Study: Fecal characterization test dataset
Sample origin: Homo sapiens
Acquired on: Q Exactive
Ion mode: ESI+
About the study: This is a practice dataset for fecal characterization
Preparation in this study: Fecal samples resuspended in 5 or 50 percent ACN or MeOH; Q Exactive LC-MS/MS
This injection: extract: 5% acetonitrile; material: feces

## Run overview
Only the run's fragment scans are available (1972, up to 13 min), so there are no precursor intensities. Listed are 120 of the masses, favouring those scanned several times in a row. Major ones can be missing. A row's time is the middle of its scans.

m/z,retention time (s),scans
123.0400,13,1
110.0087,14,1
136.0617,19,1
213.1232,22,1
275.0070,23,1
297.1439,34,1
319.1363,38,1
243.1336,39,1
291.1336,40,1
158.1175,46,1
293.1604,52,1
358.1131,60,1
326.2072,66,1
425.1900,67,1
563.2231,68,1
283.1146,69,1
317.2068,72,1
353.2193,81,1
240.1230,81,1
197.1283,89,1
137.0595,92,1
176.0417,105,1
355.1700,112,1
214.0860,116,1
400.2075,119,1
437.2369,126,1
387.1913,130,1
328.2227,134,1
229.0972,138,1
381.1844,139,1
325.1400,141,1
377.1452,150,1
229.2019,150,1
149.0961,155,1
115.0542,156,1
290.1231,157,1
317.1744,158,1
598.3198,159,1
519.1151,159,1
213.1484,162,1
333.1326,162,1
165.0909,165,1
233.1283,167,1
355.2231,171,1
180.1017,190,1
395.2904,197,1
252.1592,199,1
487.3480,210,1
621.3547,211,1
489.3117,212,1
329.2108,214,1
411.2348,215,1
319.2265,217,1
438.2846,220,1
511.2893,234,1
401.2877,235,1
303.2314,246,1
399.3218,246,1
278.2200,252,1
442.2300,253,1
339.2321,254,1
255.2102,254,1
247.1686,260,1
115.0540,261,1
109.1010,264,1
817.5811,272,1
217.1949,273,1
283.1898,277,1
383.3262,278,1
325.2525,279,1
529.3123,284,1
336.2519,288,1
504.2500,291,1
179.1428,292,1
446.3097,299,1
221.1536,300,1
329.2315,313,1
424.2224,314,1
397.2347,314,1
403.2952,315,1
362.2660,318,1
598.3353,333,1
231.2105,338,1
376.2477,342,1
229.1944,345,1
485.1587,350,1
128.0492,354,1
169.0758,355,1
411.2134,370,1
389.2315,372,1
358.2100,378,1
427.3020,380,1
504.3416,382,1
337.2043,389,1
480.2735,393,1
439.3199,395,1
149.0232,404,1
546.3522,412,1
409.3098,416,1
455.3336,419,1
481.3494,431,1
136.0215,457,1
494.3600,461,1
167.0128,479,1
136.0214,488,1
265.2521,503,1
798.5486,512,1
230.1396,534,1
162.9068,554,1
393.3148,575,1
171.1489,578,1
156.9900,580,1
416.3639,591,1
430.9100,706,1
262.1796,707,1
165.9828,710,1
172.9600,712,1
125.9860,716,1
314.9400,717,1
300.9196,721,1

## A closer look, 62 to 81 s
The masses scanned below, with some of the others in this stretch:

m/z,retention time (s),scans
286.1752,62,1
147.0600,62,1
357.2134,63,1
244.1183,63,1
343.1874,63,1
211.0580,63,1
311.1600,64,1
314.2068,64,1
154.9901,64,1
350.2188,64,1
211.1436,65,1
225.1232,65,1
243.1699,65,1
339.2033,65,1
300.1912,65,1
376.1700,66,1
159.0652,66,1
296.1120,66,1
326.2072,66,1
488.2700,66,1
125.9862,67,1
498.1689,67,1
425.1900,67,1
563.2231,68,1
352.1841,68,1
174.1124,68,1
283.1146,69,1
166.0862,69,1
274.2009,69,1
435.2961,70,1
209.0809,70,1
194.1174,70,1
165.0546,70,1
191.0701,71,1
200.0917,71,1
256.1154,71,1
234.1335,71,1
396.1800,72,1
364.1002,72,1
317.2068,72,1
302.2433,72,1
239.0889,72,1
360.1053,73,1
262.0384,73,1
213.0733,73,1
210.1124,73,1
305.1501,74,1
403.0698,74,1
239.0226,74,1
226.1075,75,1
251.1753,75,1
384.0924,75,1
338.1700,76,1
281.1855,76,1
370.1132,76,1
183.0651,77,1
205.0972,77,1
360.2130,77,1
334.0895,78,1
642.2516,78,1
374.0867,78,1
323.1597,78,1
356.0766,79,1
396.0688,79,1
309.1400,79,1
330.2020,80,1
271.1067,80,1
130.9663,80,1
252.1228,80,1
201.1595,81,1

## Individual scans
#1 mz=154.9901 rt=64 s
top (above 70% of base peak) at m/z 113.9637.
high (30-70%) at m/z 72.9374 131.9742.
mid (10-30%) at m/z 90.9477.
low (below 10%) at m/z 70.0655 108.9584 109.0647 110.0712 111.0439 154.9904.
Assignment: Likely inorganic or metal-containing ion.

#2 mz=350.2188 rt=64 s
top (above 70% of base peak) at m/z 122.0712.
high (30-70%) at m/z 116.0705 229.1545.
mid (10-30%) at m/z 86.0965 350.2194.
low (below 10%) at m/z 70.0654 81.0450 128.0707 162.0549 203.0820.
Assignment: Fragments with one fitting formula: 122.0712 C6H8N3+, 116.0705 C5H10NO2+, 86.0965 C5H12N+, 70.0654 C4H8N+. Ranked ion formulas (unconfirmed): C17H28N5O3+ 0.08. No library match.

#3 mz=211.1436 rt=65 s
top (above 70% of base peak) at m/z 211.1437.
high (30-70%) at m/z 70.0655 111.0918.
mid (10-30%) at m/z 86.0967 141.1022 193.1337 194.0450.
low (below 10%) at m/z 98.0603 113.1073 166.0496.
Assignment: C11H19N2O2+; most likely C11H18N2O2 as [M+H]+. No structure assigned.
Structure candidates for C11H18N2O2 [M+H]+, most likely first: Cyclo(proline-leucine), CC(C)CC1NC(=O)C2CCCN2C1=O: 0.15; 3-(2-methylpropyl)-6-propan-2-ylidenepiperazine-2,5-dione, CC(C)=C1NC(=O)C(CC(C)C)NC1=O: 0.03; other: 0.82
Assigned peaks: 70.0655: C4H8N+; 86.0967: C5H12N+; 98.0603: C5H8NO+; 111.0918: C6H11N2+; 113.1073: C6H13N2+ (loss of C5H6O2); 141.1022: C7H13N2O+ (loss of C4H6O); 193.1337: C11H17N2O+ (loss of H2O); 211.1437: precursor

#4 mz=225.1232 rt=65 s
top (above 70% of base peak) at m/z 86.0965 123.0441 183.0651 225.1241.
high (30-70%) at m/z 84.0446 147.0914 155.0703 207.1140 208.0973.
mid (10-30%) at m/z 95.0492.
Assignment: Composition C11H17N2O3+; not identified further.
Assigned peaks: 84.0446: C4H6NO+; 86.0965: C5H12N+; 95.0492: C6H7O+; 123.0441: C7H7O2+; 147.0914: C9H11N2+ (loss of C2H6O3); 155.0703: C8H11O3+ (loss of C3H6N2); 208.0973: C11H14NO3+ (loss of NH3); 225.1241: precursor

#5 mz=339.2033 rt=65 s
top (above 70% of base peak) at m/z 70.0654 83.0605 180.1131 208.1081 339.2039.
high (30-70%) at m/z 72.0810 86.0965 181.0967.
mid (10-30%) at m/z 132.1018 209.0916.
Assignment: Tentative composition C16H27N4O4+. Another ion of the same compound would help confirm this.
Assigned peaks: 70.0654: C4H8N+; 72.0810: C4H10N+; 83.0605: C4H7N2+; 86.0965: C5H12N+; 132.1018: C6H14NO2+; 180.1131: C9H14N3O+; 181.0967: C9H13N2O2+; 208.1081: C10H14N3O2+; 209.0916: C10H13N2O3+; 339.2039: precursor

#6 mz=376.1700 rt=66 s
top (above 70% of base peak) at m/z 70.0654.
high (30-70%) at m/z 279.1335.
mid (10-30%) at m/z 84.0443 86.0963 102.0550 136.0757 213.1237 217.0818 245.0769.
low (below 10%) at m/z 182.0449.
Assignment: Tentative composition C15H26N3O8+. A better scan would help confirm this.
Structure candidates for C15H25N3O8 [M+H]+, most likely first: Asp-Glu-Ile, CCC(C)C(NC(=O)C(CCC(=O)O)NC(=O)C(N)CC(=O)O)C(=O)O: 0.06; Asp-Glu-Leu, CC(C)CC(NC(=O)C(CCC(=O)O)NC(=O)C(N)CC(=O)O)C(=O)O: 0.05; other: 0.89
Assigned peaks: 70.0654: C4H8N+; 84.0443: C4H6NO+; 86.0963: C5H12N+; 102.0550: C4H8NO2+; 136.0757: C8H10NO+; 182.0449: C8H8NO4+; 213.1237: C10H17N2O3+; 217.0818: C8H13N2O5+; 245.0769: C9H13N2O6+; 279.1335: C14H19N2O4+

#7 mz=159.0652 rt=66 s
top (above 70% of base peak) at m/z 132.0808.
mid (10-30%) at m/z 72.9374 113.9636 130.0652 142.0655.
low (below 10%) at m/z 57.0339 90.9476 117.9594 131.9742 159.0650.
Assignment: Tentative composition C7H11O4+. The call may need more than this one scan. Some main peaks are unassigned, so the spectrum may be mixed.

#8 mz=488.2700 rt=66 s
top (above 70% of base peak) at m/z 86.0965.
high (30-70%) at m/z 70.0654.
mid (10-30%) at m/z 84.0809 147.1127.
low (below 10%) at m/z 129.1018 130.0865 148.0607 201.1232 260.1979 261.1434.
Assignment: Fragments with one fitting formula: 148.0607 C5H10NO4+, 147.1127 C6H15N2O2+, 130.0865 C6H12NO2+, 86.0965 C5H12N+, 84.0809 C5H10N+, 70.0654 C4H8N+. No confident formula. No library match.

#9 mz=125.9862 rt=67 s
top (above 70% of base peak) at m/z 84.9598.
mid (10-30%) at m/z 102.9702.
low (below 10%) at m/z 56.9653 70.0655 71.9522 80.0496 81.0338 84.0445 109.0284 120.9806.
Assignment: Likely calcium adduct ion: CaC3H4NO2+.

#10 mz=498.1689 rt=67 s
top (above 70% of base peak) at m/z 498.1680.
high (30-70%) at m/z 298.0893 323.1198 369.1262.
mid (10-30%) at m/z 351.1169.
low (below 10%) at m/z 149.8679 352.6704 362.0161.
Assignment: Likely (anNAM)-Ae, CC(=O)NC1C2OCC(O2)C(O)C1OC(C)C(=O)NC(C)C(=O)NC(CCC(=O)O)C(=O)O or a close isomer (C19H29N3O11, [M+Na]+). A better scan would help confirm this.
Assigned peaks: 351.1169: C14H20N2NaO7+; 369.1262: C14H22N2NaO8+; 498.1680: precursor

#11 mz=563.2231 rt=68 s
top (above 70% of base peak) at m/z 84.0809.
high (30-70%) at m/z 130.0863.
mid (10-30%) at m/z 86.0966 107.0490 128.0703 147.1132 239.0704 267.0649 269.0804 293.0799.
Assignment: C27H35N2O11+; most likely C27H34N2O11 as [M+H]+. No structure assigned.
Assigned peaks: 84.0809: C5H10N+; 86.0966: C5H12N+; 107.0490: C7H7O+; 128.0703: C6H10NO2+; 130.0863: C6H12NO2+; 147.1132: C6H15N2O2+; 239.0704: C15H11O3+; 267.0649: C16H11O4+; 269.0804: C16H13O4+; 293.0799: C18H13O4+

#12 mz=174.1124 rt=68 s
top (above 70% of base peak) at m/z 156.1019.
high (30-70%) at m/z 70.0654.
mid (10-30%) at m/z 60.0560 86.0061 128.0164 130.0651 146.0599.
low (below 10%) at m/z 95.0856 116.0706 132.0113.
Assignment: C8H16NO3+; most likely C8H15NO3 as [M+H]+. No structure assigned.
Structure candidates for C8H15NO3 [M+H]+, most likely first: swainsonine, OC1CN2CCCC(O)C2C1O: 0.13; Hyacinthacine A2, OCC1C(O)C(O)C2CCCN12: 0.04; other: 0.83
Assigned peaks: 70.0654: C4H8N+; 95.0856: C7H11+ (loss of CH5NO3); 116.0706: C5H10NO2+ (loss of C3H6O); 156.1019: C8H14NO2+ (loss of H2O)

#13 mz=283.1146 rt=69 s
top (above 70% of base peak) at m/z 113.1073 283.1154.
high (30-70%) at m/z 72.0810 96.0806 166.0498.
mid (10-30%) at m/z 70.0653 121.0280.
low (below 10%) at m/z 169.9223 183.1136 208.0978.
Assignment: Ranked ion formulas (unconfirmed): C10H15N6O4+ 0.54. If right, neutral C10H14N6O4, [M+H]+. If C10H15N6O4+: fragment formulas: 113.1073 C6H13N2+, 96.0806 C6H10N+, 72.0810 C4H10N+, 70.0653 C4H8N+. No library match.

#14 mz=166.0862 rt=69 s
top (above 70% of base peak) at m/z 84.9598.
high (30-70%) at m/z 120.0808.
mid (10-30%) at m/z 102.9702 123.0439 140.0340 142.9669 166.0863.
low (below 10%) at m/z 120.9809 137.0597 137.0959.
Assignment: Composition C9H12NO2+; not identified further. Some main peaks are unassigned, so the spectrum may be mixed.

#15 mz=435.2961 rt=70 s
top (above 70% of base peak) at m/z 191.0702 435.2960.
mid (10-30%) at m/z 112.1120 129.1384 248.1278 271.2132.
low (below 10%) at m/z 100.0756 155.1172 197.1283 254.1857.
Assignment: Fragments with one fitting formula: 129.1384 C7H17N2+, 112.1120 C7H14N+, 100.0756 C5H10NO+. Ranked ion formulas (unconfirmed): C23H39N4O4+ 0.39. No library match.

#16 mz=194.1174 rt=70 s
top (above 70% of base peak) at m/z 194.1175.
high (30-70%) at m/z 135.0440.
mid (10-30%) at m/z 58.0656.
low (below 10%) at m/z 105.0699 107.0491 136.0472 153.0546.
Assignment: Tentatively (4-carboxyphenyl)methyl-trimethylazanium, C[N+](C)(C)Cc1ccc(C(=O)O)cc1 or a related isomer (C11H16NO2, [M]+).
Structure candidates for C11H16NO2 [M]+, most likely first: (4-carboxyphenyl)methyl-trimethylazanium, C[N+](C)(C)Cc1ccc(C(=O)O)cc1: 0.35; (3-carboxyphenyl)methyl-trimethylazanium, C[N+](C)(C)Cc1cccc(C(=O)O)c1: 0.06; other: 0.59
Assigned peaks: 58.0656: C3H8N+; 105.0699: C8H9+ (loss of C3H7NO2); 107.0491: C7H7O+ (loss of C4H9NO); 135.0440: C8H7O2+ (loss of C3H9N); 194.1175: precursor

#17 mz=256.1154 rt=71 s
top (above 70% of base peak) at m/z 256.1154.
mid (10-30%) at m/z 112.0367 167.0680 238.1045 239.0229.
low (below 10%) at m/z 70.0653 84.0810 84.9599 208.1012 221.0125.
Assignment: C10H19NNaO5+; most likely C10H19NO5 as [M+Na]+. No structure assigned.
Assigned peaks: 70.0653: C4H8N+; 84.0810: C5H10N+; 112.0367: C3H7NNaO2+; 167.0680: C7H12NaO3+ (loss of C3H7NO2); 238.1045: C10H17NNaO4+ (loss of H2O); 256.1154: precursor

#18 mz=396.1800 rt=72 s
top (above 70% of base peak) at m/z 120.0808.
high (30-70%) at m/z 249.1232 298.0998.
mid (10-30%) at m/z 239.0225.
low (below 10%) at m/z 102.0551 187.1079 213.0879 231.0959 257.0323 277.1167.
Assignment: Fragments with one fitting formula: 120.0808 C8H10N+, 102.0551 C4H8NO2+. No confident formula. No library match.

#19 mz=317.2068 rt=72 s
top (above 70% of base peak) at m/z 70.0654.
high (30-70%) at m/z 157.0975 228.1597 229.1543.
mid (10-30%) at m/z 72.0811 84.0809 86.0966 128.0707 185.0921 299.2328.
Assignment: Tentative composition C15H29N2O5+.
Assigned peaks: 70.0654: C4H8N+; 72.0811: C4H10N+; 84.0809: C5H10N+; 86.0966: C5H12N+; 128.0707: C6H10NO2+; 157.0975: C7H13N2O2+; 185.0921: C8H13N2O3+; 228.1597: C12H22NO3+ (loss of C3H7NO2); 229.1543: C11H21N2O3+ (loss of C4H8O2)

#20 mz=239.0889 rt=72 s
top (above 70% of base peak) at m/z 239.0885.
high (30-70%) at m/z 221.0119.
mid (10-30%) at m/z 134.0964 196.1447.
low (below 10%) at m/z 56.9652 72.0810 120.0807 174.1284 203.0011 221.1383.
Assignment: Fragments with one fitting formula: 134.0964 C9H12N+, 120.0807 C8H10N+, 72.0810 C4H10N+. No confident formula. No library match.

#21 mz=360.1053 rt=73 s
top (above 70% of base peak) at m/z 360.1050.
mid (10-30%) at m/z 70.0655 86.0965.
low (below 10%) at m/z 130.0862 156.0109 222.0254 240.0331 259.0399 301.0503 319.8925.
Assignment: Fragments with one fitting formula: 130.0862 C6H12NO2+, 86.0965 C5H12N+, 70.0655 C4H8N+. No confident formula. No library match.

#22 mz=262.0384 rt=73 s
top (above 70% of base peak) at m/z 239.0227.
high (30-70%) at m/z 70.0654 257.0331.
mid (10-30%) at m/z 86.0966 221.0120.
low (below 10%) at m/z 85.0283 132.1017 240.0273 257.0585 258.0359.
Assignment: Likely metal adduct ion.

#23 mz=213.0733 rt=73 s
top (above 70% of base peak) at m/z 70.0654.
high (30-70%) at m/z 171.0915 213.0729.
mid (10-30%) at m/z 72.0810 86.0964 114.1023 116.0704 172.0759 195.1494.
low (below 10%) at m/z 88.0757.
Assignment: Fragments with one fitting formula: 70.0654 C4H8N+. No confident formula. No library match.

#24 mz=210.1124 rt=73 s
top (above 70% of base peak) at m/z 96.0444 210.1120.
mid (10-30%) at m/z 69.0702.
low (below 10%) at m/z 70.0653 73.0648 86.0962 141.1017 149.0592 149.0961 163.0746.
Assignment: Tentative composition C11H16NO3+.
Structure candidates for C11H15NO3 [M+H]+, most likely first: 6-(4-oxo-1-pyridinyl)hexanoic acid, O=C(O)CCCCCn1ccc(=O)cc1: 0.11; 6-pyridin-3-yloxyhexanoic acid, O=C(O)CCCCCOc1cccnc1: 0.05; other: 0.84
Assigned peaks: 69.0702: C5H9+; 70.0653: C4H8N+; 73.0648: C4H9O+; 96.0444: C5H6NO+; 149.0592: C9H9O2+ (loss of C2H7NO); 163.0746: C10H11O2+ (loss of CH5NO); 210.1120: precursor

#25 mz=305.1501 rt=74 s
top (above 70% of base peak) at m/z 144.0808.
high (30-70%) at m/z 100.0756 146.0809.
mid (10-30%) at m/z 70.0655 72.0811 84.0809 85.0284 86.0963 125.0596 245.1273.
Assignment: Tentative composition C16H21N2O4+. Another ion of the same compound would help confirm this.
Assigned peaks: 70.0655: C4H8N+; 72.0811: C4H10N+; 84.0809: C5H10N+; 85.0284: C4H5O2+; 86.0963: C5H12N+; 100.0756: C5H10NO+; 125.0596: C7H9O2+; 144.0808: C10H10N+; 146.0809: C6H12NO3+; 245.1273: C14H17N2O2+ (loss of C2H4O2)

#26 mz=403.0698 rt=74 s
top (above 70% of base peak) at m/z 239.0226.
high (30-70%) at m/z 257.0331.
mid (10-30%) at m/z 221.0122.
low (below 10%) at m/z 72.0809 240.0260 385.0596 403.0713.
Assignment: Ranked ion formulas (unconfirmed): C17H15N4O6S+ 0.56. If right, neutral C17H14N4O6S, [M+H]+. If C17H15N4O6S+: fragments: 385.0596 C17H13N4O5S+, 257.0331 C8H9N4O4S+, 239.0226 C8H7N4O3S+. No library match.

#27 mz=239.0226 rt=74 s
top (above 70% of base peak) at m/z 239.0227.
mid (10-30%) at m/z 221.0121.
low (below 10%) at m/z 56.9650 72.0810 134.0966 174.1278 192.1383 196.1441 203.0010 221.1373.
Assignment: Losses from the precursor: H2O to 221.0121. No confident formula. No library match.

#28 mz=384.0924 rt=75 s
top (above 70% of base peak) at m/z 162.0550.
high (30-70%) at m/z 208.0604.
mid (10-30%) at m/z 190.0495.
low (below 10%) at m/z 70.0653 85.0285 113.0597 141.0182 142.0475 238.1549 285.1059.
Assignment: C16H18NO10+; most likely C16H17NO10 as [M+H]+. No structure assigned. Likely class: Organooxygen compounds.
Assigned peaks: 70.0653: C4H8N+; 85.0285: C4H5O2+; 113.0597: C6H9O2+; 141.0182: C6H5O4+; 162.0550: C9H8NO2+; 190.0495: C10H8NO3+; 208.0604: C10H10NO4+

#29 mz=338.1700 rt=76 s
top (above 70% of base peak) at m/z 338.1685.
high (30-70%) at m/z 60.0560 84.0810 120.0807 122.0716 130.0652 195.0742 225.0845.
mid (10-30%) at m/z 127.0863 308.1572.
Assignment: C14H25N3NaO5+; most likely C14H25N3O5 as [M+Na]+. No structure assigned.
Assigned peaks: 84.0810: C5H10N+; 120.0807: C8H10N+; 122.0716: C6H8N3+; 127.0863: C6H11N2O+; 130.0652: C9H8N+; 195.0742: C7H12N2NaO3+; 225.0845: C8H14N2NaO4+; 308.1572: C13H23N3NaO4+ (loss of CH2O); 338.1685: precursor

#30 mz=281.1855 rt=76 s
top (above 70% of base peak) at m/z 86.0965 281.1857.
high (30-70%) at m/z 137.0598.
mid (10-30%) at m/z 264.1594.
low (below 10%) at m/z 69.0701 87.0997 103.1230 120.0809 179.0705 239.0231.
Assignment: C15H25N2O3+; most likely C15H24N2O3 as [M+H]+. No structure assigned.
Structure candidates for C15H24N2O3 [M+H]+, most likely first: COc1cc(CCC(=O)NCCCCCN)ccc1O (in silico): 0.21; other: 0.79
Assigned peaks: 69.0701: C5H9+; 86.0965: C5H12N+; 103.1230: C5H15N2+; 120.0809: C8H10N+; 137.0598: C8H9O2+; 179.0705: C10H11O3+; 264.1594: C15H22NO3+ (loss of NH3); 281.1857: precursor

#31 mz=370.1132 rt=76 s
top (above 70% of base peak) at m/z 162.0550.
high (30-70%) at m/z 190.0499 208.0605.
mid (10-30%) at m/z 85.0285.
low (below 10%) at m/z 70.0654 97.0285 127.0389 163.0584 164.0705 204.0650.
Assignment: Composition C16H20NO9+; not identified further.
Assigned peaks: 85.0285: C4H5O2+; 127.0389: C6H7O3+; 162.0550: C9H8NO2+; 164.0705: C9H10NO2+; 190.0499: C10H8NO3+; 204.0650: C11H10NO3+; 208.0605: C10H10NO4+

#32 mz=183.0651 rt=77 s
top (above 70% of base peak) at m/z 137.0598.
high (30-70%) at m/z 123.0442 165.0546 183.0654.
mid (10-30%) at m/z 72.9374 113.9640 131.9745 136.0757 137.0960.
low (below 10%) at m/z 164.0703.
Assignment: Tentatively 3,5-Dihydroxyphenylpropionoic acid, O=C(O)CCc1cc(O)cc(O)c1 (C9H10O4, [M+H]+).
Structure candidates for C9H10O4 [M+H]+, most likely first: 3,5-Dihydroxyphenylpropionoic acid, O=C(O)CCc1cc(O)cc(O)c1: 0.58; other: 0.42
Assigned peaks: 123.0442: C7H7O2+ (loss of C2H4O2); 137.0598: C8H9O2+ (loss of CH2O2); 165.0546: C9H9O3+ (loss of H2O); 183.0654: precursor

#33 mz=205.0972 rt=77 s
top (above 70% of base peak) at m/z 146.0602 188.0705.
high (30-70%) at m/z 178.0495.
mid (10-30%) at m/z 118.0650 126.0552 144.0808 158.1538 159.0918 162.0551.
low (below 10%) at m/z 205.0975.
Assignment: Likely Tryptophan, NC(Cc1c[nH]c2ccccc12)C(=O)O (C11H12N2O2, [M+H]+).
Structure candidates for C11H12N2O2 [M+H]+, most likely first: Tryptophan, NC(Cc1c[nH]c2ccccc12)C(=O)O: 0.80; other: 0.20
Assigned peaks: 118.0650: C8H8N+ (piece *c1c[nH]c2ccccc12); 126.0552: C6H8NO2+ (loss of C5H5N); 144.0808: C10H10N+ (loss of CH3NO2); 146.0602: C9H8NO+ (loss of C2H5NO); 159.0918: C10H11N2+ tryptophan immonium; 162.0551: C9H8NO2+ (loss of C2H5N); 188.0705: C11H10NO2+ (loss of NH3); 205.0975: precursor

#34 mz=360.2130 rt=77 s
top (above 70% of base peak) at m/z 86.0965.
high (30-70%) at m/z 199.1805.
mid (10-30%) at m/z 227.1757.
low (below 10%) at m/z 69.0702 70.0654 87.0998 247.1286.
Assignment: C16H30N3O6+; most likely C16H29N3O6 as [M+H]+. No structure assigned.
Structure candidates for C16H29N3O6 [M+H]+, most likely first: Ile-Ile-Asp, CCC(C)C(N)C(=O)NC(C(=O)NC(CC(=O)O)C(=O)O)C(C)CC: 0.11; Ile-Leu-Asp, CCC(C)C(N)C(=O)NC(CC(C)C)C(=O)NC(CC(=O)O)C(=O)O: 0.09; Leu-Ile-Asp, CCC(C)C(NC(=O)C(N)CC(C)C)C(=O)NC(CC(=O)O)C(=O)O: 0.08; Leu-Leu-Asp, CC(C)CC(N)C(=O)NC(CC(C)C)C(=O)NC(CC(=O)O)C(=O)O: 0.06; other: 0.66
Assigned peaks: 86.0965: C5H12N+; 199.1805: C11H23N2O+; 227.1757: C12H23N2O2+; 247.1286: C10H19N2O5+

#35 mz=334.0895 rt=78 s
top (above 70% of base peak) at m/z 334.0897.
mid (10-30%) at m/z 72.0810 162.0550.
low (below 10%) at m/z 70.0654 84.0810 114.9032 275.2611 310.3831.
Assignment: Fragments with one fitting formula: 84.0810 C5H10N+, 72.0810 C4H10N+, 70.0654 C4H8N+. Ranked ion formulas (unconfirmed): C14H17NNaO7+ 0.37; C20H16NO2S+ 0.16. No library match.

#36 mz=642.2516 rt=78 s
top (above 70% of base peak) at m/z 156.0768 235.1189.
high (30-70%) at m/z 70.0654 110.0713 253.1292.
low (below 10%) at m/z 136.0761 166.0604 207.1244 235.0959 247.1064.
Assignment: Composition C29H36N7O10+; not identified further.
Assigned peaks: 70.0654: C4H8N+; 110.0713: C5H8N3+; 136.0761: C8H10NO+; 156.0768: C6H10N3O2+; 166.0604: C7H8N3O2+; 207.1244: C10H15N4O+; 235.1189: C11H15N4O2+; 253.1292: C11H17N4O3+

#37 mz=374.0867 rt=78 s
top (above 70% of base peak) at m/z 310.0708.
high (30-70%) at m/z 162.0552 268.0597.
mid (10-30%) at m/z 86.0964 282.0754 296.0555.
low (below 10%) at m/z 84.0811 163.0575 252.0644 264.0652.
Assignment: Tentative composition C18H16NO8+.
Assigned peaks: 162.0552: C9H8NO2+; 252.0644: C15H10NO3+; 264.0652: C16H10NO3+; 268.0597: C15H10NO4+; 282.0754: C16H12NO4+ (loss of C2H4O4); 296.0555: C16H10NO5+ (loss of C2H6O3); 310.0708: C17H12NO5+ (loss of CH2O2 + H2O)

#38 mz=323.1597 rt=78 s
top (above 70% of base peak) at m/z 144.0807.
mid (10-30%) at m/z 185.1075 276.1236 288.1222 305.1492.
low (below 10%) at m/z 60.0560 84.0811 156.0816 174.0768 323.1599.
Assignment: C16H23N2O5+; most likely C16H22N2O5 as [M+H]+. No structure assigned.
Structure candidates for C16H22N2O5 [M+H]+, most likely first: OCC1OC(O)C(NCCc2c[nH]c3ccccc23)C(O)C1O (in silico): 0.07; NCCc1cn(C2OC(CO)C(O)C(O)C2O)c2ccccc12: 0.06; OCC1OC(NCCc2c[nH]c3ccccc23)C(O)C(O)C1O (in silico): 0.03; other: 0.84
Assigned peaks: 144.0807: C10H10N+; 156.0816: C11H10N+; 174.0768: C7H12NO4+; 185.1075: C12H13N2+; 276.1236: C15H18NO4+ (loss of CH5NO); 288.1222: C16H18NO4+ (loss of H2O + NH3); 305.1492: C16H21N2O4+ (loss of H2O); 323.1599: precursor

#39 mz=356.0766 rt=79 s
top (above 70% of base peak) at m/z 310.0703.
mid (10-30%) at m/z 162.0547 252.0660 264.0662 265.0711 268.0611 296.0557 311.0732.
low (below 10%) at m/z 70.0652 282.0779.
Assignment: Tentative composition C18H14NO7+. Another ion of the same compound would help confirm this.
Assigned peaks: 162.0547: C9H8NO2+; 252.0660: C15H10NO3+; 264.0662: C16H10NO3+ (loss of C2H4O4); 268.0611: C15H10NO4+ (loss of C3H4O3); 296.0557: C16H10NO5+ (loss of C2H4O2); 310.0703: C17H12NO5+ (loss of CH2O2)

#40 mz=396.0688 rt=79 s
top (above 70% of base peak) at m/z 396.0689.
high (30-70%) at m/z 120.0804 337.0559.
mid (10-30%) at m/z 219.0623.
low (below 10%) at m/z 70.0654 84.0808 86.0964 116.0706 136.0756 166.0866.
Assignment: Ranked ion formulas (unconfirmed): C13H19NO11P+ 0.67; C18H13F3NO6+ 0.20. If right, neutral C13H18NO11P, [M+H]+. If C13H19NO11P+: peaks explained: 166.0866 C9H12NO2+, 136.0756 C8H10NO+, 120.0804 C8H10N+, 116.0706 C5H10NO2+, 86.0964 C5H12N+, 84.0808 C5H10N+, 70.0654 C4H8N+. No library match.

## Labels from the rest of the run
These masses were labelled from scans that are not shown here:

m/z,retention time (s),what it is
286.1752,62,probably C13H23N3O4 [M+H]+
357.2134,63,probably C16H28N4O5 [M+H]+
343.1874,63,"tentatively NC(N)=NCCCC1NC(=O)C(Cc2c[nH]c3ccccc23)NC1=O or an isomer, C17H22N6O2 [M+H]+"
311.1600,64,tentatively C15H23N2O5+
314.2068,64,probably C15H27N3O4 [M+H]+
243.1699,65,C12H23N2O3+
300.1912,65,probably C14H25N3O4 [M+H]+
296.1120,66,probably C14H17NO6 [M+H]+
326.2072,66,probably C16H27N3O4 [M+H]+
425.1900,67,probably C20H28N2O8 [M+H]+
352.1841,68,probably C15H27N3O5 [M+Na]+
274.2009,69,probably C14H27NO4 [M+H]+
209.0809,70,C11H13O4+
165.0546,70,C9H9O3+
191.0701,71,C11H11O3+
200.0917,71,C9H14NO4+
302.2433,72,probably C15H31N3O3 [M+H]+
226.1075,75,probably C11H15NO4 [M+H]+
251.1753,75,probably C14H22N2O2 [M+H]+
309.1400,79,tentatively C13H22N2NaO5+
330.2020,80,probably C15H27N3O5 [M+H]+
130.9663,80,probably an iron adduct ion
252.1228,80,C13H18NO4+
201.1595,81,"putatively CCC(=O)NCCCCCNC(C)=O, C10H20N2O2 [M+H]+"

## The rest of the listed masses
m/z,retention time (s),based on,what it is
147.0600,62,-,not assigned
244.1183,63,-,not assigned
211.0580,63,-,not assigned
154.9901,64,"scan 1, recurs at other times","probably an inorganic or metal-containing ion (perhaps background, or a peak's tail)"
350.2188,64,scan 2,not assigned
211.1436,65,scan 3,probably C11H18N2O2 [M+H]+
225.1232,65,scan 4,C11H17N2O3+
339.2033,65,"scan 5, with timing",probably [M+H-H2O]+ of the molecule that gives 357.2134 (C16H28N4O5)
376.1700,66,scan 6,tentatively C15H26N3O8+
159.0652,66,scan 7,tentatively C7H11O4+ (the spectrum may be mixed)
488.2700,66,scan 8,not assigned
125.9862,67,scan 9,probably a calcium adduct ion
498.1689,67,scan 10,"likely (anNAM)-Ae or an isomer, C19H29N3O11 [M+Na]+"
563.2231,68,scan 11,probably C27H34N2O11 [M+H]+
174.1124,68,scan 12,probably C8H15NO3 [M+H]+
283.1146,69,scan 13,not assigned
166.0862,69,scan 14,probably C9H12NO2+ (the spectrum may be mixed)
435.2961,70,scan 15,not assigned
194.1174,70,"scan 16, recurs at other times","tentatively (4-carboxyphenyl)methyl-trimethylazanium or an isomer, C11H16NO2 [M]+, usually a lab contaminant (perhaps background, or a peak's tail)"
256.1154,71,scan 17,probably C10H19NO5 [M+Na]+
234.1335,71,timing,probably [M+H]+ of the molecule that gives 256.1154 (C10H19NO5)
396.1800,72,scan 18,not assigned
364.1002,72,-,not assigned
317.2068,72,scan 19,tentatively C15H29N2O5+
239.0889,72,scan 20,not assigned
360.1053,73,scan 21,not assigned
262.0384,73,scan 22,probably a metal adduct ion
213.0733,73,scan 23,not assigned
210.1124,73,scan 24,tentatively C11H16NO3+
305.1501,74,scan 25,tentatively C16H21N2O4+
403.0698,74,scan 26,not assigned
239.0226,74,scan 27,not assigned
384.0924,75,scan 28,probably C16H17NO10 [M+H]+
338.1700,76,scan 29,probably C14H25N3O5 [M+Na]+
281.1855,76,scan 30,probably C15H24N2O3 [M+H]+
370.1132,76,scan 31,C16H20NO9+
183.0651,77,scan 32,"tentatively 3,5-Dihydroxyphenylpropionoic acid, C9H10O4 [M+H]+"
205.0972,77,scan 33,"likely Tryptophan, C11H12N2O2 [M+H]+"
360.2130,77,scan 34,probably C16H29N3O6 [M+H]+
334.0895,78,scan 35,not assigned
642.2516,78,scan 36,C29H36N7O10+
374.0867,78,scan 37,tentatively C18H16NO8+
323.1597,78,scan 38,probably C16H22N2O5 [M+H]+
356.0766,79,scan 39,tentatively C18H14NO7+
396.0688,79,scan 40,not assigned
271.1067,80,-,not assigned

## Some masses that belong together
- At 63 s, 2 masses probably come from one molecule, C16H28N4O5: 357.2134 [M+H]+ and 339.2033 [M+H-H2O]+.
- At 71 s, 2 masses probably come from one molecule, C10H19NO5: 256.1154 [M+Na]+ and 234.1335 [M+H]+.